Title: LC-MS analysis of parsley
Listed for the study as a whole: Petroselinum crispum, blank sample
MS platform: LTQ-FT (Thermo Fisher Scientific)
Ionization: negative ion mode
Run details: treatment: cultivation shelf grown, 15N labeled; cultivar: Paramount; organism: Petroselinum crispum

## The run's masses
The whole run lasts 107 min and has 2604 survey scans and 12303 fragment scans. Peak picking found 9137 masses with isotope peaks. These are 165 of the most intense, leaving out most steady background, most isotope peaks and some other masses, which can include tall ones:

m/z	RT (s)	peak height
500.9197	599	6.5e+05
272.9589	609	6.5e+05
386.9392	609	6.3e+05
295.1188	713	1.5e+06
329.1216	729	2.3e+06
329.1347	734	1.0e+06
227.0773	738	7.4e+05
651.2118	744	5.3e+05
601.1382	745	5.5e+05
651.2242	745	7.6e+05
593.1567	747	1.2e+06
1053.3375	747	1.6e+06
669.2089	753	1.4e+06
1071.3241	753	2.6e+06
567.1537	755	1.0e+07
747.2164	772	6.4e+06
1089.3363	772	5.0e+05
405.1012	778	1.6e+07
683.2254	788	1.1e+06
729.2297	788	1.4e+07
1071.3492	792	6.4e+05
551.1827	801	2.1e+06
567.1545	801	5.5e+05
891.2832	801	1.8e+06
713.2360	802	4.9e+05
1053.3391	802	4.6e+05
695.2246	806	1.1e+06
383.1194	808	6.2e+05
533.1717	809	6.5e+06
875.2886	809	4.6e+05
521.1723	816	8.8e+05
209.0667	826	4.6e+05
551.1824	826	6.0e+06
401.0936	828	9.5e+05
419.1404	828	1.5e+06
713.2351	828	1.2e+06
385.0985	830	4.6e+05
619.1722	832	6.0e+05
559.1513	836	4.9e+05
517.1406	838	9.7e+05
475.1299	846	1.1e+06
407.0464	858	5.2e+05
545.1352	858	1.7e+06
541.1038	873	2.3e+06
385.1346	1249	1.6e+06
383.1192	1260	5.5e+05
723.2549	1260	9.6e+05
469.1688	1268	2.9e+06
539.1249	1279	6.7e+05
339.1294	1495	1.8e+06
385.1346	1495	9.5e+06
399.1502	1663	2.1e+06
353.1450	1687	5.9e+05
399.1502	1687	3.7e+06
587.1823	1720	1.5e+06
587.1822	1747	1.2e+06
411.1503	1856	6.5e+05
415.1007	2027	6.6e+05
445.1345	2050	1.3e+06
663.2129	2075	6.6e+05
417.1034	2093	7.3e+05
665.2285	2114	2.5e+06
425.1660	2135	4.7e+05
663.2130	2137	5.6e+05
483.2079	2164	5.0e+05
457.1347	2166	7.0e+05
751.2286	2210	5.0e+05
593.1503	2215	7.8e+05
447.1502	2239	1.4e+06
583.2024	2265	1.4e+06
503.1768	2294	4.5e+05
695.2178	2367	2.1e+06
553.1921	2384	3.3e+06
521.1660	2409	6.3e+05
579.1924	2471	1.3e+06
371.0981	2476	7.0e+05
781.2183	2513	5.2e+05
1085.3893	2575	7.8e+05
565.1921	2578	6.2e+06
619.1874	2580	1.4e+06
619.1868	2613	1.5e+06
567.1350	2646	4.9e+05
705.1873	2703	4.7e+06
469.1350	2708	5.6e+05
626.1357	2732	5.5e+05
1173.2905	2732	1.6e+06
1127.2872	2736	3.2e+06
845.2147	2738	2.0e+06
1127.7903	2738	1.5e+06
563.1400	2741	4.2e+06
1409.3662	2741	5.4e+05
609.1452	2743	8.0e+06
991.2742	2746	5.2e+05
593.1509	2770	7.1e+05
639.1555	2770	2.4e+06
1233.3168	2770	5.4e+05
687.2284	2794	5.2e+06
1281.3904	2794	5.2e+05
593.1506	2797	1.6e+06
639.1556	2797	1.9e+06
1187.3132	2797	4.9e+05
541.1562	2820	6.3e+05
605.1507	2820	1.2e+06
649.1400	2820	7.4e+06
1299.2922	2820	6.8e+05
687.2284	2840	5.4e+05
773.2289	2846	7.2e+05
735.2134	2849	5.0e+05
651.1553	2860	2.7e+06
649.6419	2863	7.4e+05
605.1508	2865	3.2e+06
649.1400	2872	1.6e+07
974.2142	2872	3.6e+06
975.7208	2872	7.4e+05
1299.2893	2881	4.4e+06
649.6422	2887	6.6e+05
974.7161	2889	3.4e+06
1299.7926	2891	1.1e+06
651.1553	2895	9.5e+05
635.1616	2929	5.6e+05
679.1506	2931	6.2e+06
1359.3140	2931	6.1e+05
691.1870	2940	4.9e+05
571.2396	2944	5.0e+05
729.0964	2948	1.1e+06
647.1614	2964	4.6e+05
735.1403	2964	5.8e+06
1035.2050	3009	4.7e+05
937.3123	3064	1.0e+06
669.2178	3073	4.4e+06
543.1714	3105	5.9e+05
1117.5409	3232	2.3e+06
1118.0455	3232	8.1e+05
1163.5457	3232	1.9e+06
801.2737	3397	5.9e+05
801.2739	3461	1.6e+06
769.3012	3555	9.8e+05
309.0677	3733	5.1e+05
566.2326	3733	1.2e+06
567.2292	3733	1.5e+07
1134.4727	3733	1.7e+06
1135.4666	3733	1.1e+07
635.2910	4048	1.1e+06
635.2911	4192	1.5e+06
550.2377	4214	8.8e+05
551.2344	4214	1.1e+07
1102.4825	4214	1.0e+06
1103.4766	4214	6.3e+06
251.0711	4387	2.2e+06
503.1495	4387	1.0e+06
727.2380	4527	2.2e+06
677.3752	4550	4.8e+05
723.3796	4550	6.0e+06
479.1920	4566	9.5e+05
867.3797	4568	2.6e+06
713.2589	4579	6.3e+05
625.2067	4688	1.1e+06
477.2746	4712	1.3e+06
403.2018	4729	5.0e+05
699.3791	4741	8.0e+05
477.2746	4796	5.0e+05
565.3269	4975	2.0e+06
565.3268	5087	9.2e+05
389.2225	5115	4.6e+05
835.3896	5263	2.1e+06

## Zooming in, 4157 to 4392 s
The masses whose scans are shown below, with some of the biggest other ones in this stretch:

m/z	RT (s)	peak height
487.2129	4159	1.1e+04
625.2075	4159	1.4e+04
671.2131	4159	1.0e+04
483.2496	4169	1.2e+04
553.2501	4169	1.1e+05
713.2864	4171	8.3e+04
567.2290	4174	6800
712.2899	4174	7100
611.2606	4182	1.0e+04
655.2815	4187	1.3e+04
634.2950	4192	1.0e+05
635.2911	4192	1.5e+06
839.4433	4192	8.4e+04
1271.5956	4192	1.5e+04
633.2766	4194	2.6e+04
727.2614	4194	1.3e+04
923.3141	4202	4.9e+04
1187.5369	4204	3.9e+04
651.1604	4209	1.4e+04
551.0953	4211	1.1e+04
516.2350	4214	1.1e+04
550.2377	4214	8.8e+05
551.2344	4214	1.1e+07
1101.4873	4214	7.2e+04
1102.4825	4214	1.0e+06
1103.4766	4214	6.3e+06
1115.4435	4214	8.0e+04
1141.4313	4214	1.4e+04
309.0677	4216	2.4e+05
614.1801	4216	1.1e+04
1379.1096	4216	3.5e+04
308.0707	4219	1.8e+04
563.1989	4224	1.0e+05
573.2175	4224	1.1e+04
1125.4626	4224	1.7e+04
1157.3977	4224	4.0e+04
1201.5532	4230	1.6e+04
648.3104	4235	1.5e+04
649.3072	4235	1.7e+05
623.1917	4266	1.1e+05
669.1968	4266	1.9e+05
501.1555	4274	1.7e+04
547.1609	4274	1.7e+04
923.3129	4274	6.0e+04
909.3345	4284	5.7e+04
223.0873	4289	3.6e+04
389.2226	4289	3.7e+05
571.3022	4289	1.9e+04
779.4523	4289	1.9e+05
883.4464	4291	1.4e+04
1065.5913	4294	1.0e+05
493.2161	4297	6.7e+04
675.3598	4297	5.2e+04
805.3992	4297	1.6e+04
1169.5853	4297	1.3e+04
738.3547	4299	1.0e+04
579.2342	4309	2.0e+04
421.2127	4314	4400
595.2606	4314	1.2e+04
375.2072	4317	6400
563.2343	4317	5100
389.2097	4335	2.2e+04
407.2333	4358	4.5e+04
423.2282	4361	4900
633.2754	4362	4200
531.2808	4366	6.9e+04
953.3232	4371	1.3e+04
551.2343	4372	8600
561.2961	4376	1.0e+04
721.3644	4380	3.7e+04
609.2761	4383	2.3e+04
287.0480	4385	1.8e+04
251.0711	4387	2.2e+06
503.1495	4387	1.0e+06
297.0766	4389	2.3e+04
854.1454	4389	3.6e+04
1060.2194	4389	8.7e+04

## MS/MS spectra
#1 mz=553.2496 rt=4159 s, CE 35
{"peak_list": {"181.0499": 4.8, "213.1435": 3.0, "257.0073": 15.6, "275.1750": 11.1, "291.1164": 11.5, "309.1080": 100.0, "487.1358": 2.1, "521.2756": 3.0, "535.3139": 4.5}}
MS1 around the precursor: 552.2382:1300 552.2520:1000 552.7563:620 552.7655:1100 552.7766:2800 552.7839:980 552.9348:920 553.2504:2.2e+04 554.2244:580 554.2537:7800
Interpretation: Formula candidates: C29H37N4O5S- 0.08.

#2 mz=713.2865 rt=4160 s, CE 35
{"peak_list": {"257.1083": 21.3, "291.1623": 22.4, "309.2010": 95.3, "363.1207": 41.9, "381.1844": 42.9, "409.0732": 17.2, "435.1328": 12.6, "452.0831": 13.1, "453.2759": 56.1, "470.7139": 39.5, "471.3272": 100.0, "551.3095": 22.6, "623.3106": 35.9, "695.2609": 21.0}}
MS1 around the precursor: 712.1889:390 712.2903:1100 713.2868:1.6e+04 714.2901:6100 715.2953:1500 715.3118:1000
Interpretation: Formula candidates: C41H43F2N2O5S- 0.27.

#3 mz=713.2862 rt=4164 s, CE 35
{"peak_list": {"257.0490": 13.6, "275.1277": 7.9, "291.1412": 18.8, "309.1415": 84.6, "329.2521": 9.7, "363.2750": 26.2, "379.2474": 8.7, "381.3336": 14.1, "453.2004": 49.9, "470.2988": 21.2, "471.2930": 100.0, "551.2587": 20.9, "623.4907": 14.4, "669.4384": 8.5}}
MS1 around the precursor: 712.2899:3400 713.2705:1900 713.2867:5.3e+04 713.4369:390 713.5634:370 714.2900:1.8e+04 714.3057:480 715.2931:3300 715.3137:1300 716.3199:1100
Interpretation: Formula candidates: C41H43F2N2O5S- 0.26.

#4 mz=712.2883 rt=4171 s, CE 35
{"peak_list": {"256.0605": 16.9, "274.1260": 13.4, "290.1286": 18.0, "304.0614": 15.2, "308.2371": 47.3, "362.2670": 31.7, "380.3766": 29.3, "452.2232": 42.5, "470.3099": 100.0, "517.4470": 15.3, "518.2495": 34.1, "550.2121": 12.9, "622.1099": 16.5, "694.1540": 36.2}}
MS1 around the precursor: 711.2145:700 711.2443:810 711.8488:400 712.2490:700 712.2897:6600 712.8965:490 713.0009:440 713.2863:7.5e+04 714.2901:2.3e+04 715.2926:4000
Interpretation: No confident match or formula.

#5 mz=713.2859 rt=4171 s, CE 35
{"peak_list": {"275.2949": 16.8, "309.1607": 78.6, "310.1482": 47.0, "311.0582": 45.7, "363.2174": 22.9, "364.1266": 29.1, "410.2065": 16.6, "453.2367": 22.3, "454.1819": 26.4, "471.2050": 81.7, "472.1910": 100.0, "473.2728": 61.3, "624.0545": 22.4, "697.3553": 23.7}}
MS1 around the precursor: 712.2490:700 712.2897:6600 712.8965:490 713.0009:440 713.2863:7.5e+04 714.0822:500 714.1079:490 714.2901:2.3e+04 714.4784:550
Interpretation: Formula candidates: C43H41N2O8- 0.18; C35H45N4O10S- 0.09.

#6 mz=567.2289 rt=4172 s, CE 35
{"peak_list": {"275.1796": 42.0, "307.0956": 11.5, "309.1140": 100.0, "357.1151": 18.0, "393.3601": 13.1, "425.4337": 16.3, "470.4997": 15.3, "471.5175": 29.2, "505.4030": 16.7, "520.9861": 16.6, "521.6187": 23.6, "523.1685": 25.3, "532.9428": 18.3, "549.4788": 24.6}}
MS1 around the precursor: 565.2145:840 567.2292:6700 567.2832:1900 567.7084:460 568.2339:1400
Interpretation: Formula candidates: C37H31N2O4- 0.18.

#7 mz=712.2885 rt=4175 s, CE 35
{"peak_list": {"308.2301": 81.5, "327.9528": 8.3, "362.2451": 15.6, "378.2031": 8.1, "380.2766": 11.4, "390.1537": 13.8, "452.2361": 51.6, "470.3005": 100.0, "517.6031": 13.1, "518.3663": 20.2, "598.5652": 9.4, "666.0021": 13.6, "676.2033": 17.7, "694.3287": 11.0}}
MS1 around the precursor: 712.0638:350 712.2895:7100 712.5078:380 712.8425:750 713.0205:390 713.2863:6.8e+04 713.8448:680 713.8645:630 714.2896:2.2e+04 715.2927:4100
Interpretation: No confident match or formula.

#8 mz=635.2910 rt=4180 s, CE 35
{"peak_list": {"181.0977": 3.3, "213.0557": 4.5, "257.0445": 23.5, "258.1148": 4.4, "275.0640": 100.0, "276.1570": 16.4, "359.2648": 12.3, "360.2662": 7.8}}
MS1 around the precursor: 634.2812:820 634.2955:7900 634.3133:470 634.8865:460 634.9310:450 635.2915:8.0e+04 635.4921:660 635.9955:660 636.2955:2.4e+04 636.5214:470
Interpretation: Formula candidates: C34H43N4O6S- 0.10.

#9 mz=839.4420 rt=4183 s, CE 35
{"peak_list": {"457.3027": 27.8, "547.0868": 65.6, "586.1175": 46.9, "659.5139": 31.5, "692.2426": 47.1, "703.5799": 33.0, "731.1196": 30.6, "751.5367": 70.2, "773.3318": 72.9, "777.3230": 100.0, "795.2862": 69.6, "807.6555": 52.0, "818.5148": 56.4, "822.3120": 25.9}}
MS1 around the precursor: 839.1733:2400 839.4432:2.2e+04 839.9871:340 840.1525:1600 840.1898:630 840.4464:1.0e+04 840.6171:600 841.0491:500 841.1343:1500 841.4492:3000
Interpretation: Ion formula probably C43H67O16-. Some main peaks are unassigned, so the spectrum may be mixed.

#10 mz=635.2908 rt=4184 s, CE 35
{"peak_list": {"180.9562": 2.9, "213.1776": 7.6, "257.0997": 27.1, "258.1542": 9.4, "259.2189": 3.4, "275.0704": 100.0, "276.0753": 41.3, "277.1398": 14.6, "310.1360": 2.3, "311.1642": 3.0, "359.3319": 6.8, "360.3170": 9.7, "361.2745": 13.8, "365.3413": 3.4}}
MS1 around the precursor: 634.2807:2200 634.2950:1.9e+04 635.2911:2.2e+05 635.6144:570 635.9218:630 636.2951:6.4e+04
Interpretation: Formula candidates: C23H48N4O14P- 0.17.

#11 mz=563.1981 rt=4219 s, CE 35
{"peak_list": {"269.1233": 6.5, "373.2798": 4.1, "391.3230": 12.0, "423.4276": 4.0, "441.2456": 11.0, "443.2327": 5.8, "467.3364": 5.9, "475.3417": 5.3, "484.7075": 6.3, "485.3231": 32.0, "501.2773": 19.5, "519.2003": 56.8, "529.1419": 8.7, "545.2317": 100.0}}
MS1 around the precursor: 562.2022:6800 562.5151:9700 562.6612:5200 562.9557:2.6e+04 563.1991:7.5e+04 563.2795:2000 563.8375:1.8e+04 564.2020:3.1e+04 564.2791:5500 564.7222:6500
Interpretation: Ion formula probably C24H35O15-. Some main peaks are unassigned, so the spectrum may be mixed.

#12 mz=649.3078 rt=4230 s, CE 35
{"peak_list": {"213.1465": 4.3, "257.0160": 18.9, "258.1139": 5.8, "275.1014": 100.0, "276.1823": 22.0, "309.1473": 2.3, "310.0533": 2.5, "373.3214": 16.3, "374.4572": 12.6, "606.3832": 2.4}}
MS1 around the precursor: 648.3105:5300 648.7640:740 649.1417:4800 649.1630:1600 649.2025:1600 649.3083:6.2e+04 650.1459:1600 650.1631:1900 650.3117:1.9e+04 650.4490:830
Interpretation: Formula candidates: C31H45N4O11- 0.18.

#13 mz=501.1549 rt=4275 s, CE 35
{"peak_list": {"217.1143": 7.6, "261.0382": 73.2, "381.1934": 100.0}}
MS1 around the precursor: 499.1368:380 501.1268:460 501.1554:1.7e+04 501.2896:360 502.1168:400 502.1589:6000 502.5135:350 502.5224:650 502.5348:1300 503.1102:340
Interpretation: Formula candidates: C21H29N2O10S- 0.57. If right, neutral C21H30N2O10S, [M-H]-. Under C21H29N2O10S-: peaks explained: 381.1934 C20H29O7-, 261.0382 C17H9OS-.

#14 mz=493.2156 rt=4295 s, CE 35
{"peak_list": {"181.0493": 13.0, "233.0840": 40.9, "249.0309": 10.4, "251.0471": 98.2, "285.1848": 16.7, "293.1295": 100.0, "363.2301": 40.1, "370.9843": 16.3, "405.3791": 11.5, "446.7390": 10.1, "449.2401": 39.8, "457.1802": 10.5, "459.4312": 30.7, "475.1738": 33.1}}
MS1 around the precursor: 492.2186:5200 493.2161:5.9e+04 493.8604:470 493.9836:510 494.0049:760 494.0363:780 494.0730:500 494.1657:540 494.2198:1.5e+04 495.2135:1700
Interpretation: Formula candidates: C28H33N2O4S- 0.11.

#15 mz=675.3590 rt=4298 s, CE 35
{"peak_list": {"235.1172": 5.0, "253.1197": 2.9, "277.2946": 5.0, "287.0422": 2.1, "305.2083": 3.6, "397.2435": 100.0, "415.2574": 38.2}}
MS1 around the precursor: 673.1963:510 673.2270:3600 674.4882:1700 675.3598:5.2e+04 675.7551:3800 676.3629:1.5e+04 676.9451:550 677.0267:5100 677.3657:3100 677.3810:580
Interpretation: Formula candidates: C27H56N4O13P- 0.25.

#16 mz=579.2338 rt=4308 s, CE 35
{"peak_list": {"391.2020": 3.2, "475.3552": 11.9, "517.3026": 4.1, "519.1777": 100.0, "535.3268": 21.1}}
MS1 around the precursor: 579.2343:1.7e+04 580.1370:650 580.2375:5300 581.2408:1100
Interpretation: Formula candidates: C31H35N2O9- 0.26.

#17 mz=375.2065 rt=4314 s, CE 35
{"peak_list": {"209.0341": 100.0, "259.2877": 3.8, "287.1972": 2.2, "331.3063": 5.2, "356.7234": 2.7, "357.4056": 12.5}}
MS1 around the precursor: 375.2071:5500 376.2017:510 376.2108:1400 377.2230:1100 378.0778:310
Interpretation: Formula candidates: C16H31N4O4S- 0.14.

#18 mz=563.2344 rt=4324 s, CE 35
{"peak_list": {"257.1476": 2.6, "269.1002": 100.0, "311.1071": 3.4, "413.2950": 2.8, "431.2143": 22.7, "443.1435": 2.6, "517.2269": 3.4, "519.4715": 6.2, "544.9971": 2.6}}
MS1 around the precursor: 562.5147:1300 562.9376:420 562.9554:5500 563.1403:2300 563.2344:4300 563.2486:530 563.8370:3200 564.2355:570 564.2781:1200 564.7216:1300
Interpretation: Formula candidates: C32H33F2N2O5- 0.99. If right, neutral C32H34F2N2O5, [M-H]-. The spectrum may be mixed.

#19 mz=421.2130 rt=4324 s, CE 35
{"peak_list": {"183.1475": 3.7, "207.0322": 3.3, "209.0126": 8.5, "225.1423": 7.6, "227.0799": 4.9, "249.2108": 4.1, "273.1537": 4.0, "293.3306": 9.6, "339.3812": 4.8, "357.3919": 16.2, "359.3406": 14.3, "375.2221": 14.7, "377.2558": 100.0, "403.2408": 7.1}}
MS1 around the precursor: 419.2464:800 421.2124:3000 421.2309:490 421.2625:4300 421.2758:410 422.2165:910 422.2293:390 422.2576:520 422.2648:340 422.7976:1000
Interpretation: Ion formula probably C25H29N2O4-. Some main peaks are unassigned, so the spectrum may be mixed. The spectrum may be mixed.

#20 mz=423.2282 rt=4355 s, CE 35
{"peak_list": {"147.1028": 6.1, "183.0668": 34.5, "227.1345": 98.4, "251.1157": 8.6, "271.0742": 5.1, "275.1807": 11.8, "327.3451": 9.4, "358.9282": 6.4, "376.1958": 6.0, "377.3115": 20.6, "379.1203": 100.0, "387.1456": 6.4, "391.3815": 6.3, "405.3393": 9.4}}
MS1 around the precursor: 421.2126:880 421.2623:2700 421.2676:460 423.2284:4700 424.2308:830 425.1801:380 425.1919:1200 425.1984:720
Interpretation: Ion formula probably C25H31N2O4-. Some main peaks are unassigned, so the spectrum may be mixed.

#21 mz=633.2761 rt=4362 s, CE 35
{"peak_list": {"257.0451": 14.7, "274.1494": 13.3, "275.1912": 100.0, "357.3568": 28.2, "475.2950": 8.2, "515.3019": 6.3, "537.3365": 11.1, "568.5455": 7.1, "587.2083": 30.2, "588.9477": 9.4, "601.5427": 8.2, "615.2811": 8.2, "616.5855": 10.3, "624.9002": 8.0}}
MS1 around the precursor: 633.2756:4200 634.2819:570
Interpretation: Formula candidates: C24H50N4O9PS2- 0.24.

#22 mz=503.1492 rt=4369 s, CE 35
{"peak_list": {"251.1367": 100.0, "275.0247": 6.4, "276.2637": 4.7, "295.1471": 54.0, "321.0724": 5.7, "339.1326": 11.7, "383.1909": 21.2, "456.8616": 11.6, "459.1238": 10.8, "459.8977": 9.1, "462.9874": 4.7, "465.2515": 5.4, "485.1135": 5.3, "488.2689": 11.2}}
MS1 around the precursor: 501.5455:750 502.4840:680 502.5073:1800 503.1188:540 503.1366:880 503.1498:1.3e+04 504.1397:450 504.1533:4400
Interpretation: Formula candidates: C24H27N2O8S- 0.16.

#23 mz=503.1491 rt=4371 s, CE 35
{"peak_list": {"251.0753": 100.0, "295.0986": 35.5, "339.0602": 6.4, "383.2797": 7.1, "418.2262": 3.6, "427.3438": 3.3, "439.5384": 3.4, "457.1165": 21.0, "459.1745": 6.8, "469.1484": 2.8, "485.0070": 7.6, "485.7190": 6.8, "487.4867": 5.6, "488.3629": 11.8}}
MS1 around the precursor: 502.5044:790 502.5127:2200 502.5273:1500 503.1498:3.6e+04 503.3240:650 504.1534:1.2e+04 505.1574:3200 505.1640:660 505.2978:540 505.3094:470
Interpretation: Unassigned.

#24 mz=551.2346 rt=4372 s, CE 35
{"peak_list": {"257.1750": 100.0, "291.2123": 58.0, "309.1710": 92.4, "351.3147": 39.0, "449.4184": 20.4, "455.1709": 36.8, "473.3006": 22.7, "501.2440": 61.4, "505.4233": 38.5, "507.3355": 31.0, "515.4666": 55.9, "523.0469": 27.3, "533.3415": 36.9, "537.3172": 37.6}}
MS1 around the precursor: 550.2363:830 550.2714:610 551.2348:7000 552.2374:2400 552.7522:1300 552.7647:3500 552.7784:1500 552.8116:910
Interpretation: Ion formula probably C24H39O14-. Some main peaks are unassigned, so the spectrum may be mixed.

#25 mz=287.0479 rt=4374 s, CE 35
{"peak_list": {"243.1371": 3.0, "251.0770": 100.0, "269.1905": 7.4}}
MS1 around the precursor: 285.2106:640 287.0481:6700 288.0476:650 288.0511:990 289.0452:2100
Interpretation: Ion formula probably C16H12ClO3-. This ion alone may not settle the call. Some main peaks are unassigned, so the spectrum may be mixed.

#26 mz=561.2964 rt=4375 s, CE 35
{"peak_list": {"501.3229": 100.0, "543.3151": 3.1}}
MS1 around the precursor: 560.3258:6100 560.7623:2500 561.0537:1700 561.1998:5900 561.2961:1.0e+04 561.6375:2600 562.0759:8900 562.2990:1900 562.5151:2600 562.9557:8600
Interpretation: Formula candidates: C31H46O7P- 0.09. The spectrum may be mixed.

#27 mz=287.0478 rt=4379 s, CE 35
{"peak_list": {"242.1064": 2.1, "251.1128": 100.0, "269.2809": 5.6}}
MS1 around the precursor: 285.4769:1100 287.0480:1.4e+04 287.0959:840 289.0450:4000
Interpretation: Ion formula probably C16H12ClO3-. This ion alone may not settle the call. Some main peaks are unassigned, so the spectrum may be mixed.

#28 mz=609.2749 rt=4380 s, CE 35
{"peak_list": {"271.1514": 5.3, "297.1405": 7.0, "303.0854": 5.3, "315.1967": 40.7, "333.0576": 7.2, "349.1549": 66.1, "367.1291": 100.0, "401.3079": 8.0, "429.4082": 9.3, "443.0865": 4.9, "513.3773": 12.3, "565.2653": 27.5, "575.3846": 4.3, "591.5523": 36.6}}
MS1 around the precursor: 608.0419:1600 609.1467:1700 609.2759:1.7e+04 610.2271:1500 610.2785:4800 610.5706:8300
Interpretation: Formula candidates: C35H40F3N2O2S- 0.29.

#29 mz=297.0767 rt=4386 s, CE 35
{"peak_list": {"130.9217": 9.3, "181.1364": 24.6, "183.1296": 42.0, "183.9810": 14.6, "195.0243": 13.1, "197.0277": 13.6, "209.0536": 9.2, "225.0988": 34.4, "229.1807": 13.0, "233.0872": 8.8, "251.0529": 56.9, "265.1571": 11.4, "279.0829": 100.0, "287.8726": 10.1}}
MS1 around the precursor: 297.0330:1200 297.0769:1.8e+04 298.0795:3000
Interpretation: Elutes with scan 25, and the two masses fit one molecule, C16H12O3, as [M+Cl]- there and [M+HCOO]- here. That would make the ion C17H13O5-.

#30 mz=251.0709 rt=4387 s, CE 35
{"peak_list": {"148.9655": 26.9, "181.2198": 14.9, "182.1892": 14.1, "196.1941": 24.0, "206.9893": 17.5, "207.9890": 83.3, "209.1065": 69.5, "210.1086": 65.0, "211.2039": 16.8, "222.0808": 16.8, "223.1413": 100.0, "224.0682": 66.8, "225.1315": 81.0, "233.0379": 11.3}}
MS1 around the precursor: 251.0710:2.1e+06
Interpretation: This mass peaks at the same time as that of scan 25, and together they fit one molecule, C16H12O3, as [M+Cl]- there and [M-H]- here. The ion is then C16H11O3-.

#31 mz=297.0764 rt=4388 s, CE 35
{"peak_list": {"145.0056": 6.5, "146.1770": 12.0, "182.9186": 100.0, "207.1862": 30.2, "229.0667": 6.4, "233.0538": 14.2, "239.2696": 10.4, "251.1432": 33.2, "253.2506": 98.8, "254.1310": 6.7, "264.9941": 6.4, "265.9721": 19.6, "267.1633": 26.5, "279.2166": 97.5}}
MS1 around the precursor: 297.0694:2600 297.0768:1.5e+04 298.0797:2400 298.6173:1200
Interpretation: This mass peaks at the same time as that of scan 25, and together they fit one molecule, C16H12O3, as [M+Cl]- there and [M+HCOO]- here. That would make the ion C17H13O5-.

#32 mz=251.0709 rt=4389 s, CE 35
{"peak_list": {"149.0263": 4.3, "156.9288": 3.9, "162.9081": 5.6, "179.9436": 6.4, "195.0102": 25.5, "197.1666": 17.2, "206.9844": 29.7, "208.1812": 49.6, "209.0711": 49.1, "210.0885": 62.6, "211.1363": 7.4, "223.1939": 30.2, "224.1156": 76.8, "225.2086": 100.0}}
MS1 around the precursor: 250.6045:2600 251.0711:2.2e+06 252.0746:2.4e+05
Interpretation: This mass peaks at the same time as that of scan 25, and together they fit one molecule, C16H12O3, as [M+Cl]- there and [M-H]- here. So this ion is probably C16H11O3-.

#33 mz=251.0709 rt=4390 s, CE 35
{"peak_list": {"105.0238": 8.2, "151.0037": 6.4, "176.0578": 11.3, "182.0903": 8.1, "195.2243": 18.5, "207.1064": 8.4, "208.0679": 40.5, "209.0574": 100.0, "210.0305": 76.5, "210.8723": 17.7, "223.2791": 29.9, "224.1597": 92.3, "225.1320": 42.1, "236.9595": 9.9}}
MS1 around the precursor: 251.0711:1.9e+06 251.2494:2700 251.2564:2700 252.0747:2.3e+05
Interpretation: This mass peaks at the same time as that of scan 25, and together they fit one molecule, C16H12O3, as [M+Cl]- there and [M-H]- here. The ion is then C16H11O3-.

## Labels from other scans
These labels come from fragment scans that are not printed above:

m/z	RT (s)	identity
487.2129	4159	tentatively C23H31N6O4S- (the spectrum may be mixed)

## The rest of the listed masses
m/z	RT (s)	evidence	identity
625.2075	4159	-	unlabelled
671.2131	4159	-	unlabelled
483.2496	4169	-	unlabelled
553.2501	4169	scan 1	unlabelled
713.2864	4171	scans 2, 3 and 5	unlabelled
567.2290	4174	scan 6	unlabelled
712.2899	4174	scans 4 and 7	unlabelled
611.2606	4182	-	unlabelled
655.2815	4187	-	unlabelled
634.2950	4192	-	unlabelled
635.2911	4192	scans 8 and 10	unlabelled
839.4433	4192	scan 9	tentatively C43H67O16- (the spectrum may be mixed)
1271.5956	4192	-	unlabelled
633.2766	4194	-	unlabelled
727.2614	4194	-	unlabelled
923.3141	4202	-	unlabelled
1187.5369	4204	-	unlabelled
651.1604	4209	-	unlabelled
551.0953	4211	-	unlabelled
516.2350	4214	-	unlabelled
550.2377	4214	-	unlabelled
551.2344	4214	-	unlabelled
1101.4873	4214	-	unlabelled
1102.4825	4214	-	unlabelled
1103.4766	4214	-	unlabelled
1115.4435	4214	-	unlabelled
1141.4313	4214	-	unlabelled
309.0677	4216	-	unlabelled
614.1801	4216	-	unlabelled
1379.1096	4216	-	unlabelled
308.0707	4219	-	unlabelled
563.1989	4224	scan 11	tentatively C24H35O15- (the spectrum may be mixed)
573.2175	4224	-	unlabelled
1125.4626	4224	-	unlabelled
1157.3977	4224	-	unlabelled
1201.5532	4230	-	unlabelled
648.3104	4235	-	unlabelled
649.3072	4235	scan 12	unlabelled
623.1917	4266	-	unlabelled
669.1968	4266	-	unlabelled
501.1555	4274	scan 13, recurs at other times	unlabelled (perhaps background, or a peak's tail)
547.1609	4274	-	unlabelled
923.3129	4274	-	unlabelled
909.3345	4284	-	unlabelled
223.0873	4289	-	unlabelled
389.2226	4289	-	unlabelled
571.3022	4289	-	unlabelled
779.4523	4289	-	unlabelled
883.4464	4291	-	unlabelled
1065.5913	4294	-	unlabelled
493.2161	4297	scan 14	unlabelled
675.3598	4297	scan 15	unlabelled
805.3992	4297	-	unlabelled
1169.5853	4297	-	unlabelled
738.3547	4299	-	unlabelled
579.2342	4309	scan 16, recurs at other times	unlabelled (perhaps background, or a peak's tail)
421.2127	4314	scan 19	tentatively C25H29N2O4- (the spectrum may be mixed)
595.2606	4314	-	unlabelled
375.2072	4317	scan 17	unlabelled
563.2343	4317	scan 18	unlabelled
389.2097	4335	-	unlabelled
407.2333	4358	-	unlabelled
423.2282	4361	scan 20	tentatively C25H31N2O4- (the spectrum may be mixed)
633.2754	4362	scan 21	unlabelled
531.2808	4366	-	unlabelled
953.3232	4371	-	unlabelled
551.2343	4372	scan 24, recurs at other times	tentatively C24H39O14- (the spectrum may be mixed) (perhaps background, or a peak's tail)
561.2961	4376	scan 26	unlabelled
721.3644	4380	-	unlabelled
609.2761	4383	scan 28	unlabelled
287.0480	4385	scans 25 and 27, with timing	probably [M+Cl]- of the molecule that gives 251.0711 (tentatively C16H12O3)
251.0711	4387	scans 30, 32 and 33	tentatively C16H11O3- (the spectrum may be mixed), which with 297.0766 and 287.0480 fits [M-H]- of C16H12O3
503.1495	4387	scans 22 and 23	unlabelled
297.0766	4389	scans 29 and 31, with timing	probably [M+HCOO]- of the molecule that gives 251.0711 (tentatively C16H12O3)
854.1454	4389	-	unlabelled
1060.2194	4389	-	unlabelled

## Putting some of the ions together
- At 4387 s, 3 masses probably come from one molecule, C16H12O3: 251.0711 [M-H]-, 297.0766 [M+HCOO]- and 287.0480 [M+Cl]-.